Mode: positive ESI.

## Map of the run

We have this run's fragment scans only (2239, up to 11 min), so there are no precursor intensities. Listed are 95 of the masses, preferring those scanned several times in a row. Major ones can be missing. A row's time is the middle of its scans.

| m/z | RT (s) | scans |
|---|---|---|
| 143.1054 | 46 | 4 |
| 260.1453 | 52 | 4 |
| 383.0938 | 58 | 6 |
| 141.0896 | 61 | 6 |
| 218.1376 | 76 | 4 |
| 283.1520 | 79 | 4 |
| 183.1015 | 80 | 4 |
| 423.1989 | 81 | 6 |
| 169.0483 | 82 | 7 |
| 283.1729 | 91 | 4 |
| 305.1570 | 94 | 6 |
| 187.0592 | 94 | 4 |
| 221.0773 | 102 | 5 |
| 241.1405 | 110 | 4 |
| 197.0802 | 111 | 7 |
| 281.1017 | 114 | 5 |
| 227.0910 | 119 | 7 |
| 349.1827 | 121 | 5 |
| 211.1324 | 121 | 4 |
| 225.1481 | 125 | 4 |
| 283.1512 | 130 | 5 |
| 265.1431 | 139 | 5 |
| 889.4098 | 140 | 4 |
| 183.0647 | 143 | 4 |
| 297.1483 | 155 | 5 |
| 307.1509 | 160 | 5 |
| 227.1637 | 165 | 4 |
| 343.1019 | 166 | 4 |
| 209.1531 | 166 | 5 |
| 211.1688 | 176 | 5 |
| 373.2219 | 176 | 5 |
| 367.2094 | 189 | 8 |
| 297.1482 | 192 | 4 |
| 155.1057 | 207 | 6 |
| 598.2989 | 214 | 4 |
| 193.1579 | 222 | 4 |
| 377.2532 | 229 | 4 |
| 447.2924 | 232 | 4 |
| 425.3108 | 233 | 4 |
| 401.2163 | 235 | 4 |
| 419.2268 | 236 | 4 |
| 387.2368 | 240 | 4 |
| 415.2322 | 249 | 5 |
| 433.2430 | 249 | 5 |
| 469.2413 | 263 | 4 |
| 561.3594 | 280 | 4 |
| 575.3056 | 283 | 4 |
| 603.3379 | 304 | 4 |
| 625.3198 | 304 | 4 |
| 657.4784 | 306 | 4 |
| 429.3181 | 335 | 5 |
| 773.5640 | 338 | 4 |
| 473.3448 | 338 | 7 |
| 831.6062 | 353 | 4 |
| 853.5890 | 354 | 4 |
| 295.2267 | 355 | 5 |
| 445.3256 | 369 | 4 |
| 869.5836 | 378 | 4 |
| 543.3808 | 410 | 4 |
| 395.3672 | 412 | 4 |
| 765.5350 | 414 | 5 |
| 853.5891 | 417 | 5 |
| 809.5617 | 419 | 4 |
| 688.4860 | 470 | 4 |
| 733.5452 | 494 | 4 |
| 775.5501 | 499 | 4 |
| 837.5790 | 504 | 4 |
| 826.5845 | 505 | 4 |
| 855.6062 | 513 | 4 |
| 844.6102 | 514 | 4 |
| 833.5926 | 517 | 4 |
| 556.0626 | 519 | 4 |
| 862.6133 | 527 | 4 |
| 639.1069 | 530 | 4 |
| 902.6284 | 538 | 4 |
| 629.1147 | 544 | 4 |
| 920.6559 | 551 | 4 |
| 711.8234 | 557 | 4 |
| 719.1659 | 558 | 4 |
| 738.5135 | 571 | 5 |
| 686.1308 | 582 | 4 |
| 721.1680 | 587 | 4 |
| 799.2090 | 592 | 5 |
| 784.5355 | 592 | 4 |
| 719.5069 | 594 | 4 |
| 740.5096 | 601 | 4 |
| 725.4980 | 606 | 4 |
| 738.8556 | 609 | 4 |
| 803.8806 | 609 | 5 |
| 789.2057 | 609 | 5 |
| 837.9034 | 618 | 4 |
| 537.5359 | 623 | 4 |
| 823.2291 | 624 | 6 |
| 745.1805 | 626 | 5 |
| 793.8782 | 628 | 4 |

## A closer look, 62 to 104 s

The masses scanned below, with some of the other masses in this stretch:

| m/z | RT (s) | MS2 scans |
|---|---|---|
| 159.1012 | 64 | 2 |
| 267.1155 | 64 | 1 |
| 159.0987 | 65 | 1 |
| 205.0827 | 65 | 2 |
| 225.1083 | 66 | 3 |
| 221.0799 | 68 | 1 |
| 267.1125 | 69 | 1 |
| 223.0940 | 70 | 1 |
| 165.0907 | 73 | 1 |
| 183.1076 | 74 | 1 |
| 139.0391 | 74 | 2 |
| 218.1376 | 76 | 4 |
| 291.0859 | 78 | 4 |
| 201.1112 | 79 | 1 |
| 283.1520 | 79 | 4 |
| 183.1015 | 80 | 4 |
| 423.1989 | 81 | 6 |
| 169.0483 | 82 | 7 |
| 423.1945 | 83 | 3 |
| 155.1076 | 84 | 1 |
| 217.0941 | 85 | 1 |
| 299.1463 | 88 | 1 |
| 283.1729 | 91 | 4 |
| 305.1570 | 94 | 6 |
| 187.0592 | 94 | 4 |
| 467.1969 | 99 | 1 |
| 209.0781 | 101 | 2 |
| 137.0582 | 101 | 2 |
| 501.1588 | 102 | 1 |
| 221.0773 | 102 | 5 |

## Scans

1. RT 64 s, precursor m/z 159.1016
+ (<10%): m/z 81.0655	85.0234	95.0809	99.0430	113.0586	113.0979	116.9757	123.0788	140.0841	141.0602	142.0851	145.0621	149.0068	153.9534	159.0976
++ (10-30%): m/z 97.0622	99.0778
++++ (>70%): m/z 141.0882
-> Tentative composition C8H15O3+. A better scan would help confirm this.

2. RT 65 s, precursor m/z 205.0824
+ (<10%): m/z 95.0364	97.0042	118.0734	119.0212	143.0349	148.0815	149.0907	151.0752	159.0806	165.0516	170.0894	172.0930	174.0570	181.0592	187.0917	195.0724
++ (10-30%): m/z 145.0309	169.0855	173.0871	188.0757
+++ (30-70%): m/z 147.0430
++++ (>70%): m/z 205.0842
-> Small ions: 169.0855 C9H13O3+, 151.0752 C9H11O2+, 149.0907 C5H13N2O3+. No confident formula. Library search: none.

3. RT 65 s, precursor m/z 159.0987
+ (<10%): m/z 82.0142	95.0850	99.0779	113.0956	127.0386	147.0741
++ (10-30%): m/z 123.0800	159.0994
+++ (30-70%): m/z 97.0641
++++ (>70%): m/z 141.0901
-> No confident formula. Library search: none.

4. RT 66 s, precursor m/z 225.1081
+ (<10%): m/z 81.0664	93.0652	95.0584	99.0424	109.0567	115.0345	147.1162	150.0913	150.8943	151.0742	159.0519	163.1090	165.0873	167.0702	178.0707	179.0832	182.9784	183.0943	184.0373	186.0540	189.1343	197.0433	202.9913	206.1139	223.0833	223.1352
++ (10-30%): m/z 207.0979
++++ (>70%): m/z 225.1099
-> Mass differences fit C5H8O4 to 93.0652. No confident formula. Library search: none.

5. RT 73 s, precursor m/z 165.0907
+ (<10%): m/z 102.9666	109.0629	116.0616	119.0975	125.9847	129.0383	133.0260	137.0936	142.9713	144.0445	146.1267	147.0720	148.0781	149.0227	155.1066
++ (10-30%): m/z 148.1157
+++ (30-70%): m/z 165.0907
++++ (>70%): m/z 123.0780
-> Ion C10H13O2+, likely [M+H]+ of C10H12O2; structure open. Much of the strong signal is not assigned to this ion.

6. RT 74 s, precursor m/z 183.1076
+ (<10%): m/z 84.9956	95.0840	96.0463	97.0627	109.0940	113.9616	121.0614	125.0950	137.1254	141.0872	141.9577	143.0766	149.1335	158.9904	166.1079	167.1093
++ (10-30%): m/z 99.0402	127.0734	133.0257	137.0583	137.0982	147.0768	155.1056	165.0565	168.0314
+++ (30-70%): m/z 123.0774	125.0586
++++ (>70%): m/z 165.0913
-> No confident formula. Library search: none.

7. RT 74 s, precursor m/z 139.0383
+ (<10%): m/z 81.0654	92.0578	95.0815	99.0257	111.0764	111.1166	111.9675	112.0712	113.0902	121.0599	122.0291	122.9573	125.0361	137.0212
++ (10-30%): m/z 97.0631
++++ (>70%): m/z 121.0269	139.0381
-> [M+H]+ of C7H6O3; best candidate, uncertain: Salicylic acid, O=C(O)c1ccccc1O. A better scan would help confirm this.
Assigned peaks:
m/z 139.0381 precursor
m/z 121.0269 C7H5O2+ loss of H2O
Candidates for C7H6O3 [M+H]+, with the chance of each:
51% Salicylic acid, O=C(O)c1ccccc1O
3% 4-oxocyclohexa-1,5-diene-1-carboxylic acid, O=C1C=CC(C(=O)O)=CC1
46% none of these

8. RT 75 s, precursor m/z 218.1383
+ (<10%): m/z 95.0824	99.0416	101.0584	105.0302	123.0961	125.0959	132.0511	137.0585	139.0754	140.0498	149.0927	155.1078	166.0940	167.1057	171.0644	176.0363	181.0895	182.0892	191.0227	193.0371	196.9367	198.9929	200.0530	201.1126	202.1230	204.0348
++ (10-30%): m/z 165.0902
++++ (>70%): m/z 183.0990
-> Ion formula C10H20NO4+; adduct and structure open.

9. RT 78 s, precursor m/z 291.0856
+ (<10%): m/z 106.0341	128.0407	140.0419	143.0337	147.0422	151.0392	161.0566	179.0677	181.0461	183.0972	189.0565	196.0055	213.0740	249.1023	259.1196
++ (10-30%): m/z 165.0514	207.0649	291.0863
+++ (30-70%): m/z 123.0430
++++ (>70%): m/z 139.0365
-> Ion formula C15H15O6+; adduct and structure open. A better scan would help confirm this. Much of the strong signal is not assigned to this ion.

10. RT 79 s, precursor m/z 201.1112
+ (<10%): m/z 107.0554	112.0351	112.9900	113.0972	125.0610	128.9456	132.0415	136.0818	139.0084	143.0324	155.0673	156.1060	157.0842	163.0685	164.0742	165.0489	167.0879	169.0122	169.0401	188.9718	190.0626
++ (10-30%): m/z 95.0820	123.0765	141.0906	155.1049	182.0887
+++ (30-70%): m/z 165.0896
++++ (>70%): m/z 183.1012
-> Ion formula C10H17O4+; adduct and structure open. A better scan would help confirm this.
Assigned peaks:
m/z 183.1012 C10H15O3+ loss of H2O
m/z 165.0896 C10H13O2+ loss of 2 H2O
m/z 157.0842 C8H13O3+ loss of C2H4O
m/z 155.1049 C9H15O2+ loss of CH2O2
m/z 143.0324 C6H7O4+ loss of C4H10
m/z 141.0906 C8H13O2+ loss of C2H4O2

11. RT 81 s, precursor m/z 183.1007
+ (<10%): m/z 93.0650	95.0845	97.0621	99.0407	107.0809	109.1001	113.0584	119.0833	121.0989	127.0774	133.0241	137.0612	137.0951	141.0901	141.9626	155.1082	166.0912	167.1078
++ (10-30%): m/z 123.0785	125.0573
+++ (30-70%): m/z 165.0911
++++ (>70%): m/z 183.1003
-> Tentative composition C10H15O3+. A better scan would help confirm this.

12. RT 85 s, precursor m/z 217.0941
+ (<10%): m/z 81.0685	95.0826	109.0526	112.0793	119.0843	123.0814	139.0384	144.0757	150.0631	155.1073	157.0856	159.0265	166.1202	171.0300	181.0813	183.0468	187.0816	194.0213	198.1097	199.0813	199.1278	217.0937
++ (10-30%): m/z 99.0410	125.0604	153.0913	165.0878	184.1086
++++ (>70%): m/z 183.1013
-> Small ions: 157.0856 C8H13O3+, 119.0843 C9H11+. No confident formula. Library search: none.

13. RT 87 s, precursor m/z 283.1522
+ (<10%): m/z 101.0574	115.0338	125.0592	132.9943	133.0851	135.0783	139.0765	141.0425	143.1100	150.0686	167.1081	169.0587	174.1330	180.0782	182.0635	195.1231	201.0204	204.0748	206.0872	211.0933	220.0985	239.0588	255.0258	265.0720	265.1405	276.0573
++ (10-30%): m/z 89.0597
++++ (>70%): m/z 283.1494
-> Mass differences fit H2O to 265.1405. Small ions: 133.0851 C6H13O3+, 125.0592 C7H9O2+, 89.0597 C4H9O2+. Commonly read as 133.0851 (polyethylene glycol unit), 89.0597 (polyethylene glycol unit), though other structures fit. No confident formula. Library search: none.

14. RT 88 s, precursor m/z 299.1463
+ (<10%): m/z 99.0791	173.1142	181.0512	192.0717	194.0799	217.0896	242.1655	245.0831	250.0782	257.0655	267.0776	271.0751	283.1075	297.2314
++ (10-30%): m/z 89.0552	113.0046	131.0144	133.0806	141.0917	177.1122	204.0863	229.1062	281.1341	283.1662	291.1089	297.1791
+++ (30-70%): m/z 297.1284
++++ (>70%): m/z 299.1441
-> Mass differences fit H2O to 281.1341. No confident formula. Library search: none.

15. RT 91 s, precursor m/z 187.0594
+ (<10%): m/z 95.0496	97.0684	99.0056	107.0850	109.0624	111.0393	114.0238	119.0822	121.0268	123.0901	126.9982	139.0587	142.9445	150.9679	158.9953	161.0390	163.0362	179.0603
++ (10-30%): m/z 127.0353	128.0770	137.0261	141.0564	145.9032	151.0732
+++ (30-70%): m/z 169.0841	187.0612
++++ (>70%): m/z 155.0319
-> Ion formula C8H11O5+; adduct and structure open. A better scan would help confirm this. Much of the strong signal is not assigned to this ion.

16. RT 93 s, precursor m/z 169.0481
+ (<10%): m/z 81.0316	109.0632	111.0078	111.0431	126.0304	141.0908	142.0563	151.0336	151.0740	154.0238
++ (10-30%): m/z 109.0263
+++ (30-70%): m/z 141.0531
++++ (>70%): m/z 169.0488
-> Mass differences fit CO to 141.0531, C2H4O2 to 109.0263. No confident formula. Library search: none.

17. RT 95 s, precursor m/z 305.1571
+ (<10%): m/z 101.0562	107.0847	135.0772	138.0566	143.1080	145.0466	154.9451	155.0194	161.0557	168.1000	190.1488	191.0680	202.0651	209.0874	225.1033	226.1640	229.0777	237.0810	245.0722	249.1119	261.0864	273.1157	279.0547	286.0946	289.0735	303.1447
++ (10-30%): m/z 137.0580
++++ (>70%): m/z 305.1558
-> Ion formula C12H26NaO7+; adduct and structure open. This ion alone may not settle the call.

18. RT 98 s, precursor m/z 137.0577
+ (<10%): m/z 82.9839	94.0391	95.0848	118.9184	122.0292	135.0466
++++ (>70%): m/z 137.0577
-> Tentative composition C6H10NaO2+. A better scan would help confirm this.

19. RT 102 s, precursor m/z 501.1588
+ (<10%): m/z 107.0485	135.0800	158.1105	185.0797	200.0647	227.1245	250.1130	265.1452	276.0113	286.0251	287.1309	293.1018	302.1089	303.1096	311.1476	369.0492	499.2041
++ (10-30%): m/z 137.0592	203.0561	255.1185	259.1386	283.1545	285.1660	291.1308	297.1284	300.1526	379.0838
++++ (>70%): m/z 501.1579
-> Tentative composition C20H30NaO13+. A better scan would help confirm this.

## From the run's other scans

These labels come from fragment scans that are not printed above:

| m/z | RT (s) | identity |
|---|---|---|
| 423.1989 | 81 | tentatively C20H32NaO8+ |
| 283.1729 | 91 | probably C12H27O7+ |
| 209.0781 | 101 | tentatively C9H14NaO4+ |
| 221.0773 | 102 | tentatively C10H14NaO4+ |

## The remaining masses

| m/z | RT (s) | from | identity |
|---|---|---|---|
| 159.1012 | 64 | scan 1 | tentatively C8H15O3+ |
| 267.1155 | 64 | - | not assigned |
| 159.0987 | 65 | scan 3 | not assigned |
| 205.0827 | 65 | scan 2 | not assigned |
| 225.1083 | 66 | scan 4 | not assigned |
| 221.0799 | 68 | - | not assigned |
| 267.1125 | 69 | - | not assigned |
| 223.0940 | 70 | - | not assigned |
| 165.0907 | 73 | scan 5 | probably C10H12O2 [M+H]+ (the spectrum may be mixed) |
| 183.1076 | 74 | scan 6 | not assigned |
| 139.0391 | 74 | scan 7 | tentatively Salicylic acid, C7H6O3 [M+H]+ |
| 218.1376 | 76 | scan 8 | probably C10H20NO4+ |
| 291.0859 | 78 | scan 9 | probably C15H15O6+ (the spectrum may be mixed) |
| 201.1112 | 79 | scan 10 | probably C10H17O4+ |
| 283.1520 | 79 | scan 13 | not assigned |
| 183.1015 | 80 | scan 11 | tentatively C10H15O3+ |
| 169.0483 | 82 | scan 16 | not assigned |
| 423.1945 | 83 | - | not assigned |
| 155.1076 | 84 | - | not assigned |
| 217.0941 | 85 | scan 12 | not assigned |
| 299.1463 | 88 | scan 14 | not assigned |
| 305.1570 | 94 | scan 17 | probably C12H26NaO7+ |
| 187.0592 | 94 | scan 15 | probably C8H11O5+ (the spectrum may be mixed) |
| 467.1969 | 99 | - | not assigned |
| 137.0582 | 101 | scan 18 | tentatively C6H10NaO2+ |
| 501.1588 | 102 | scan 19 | tentatively C20H30NaO13+ |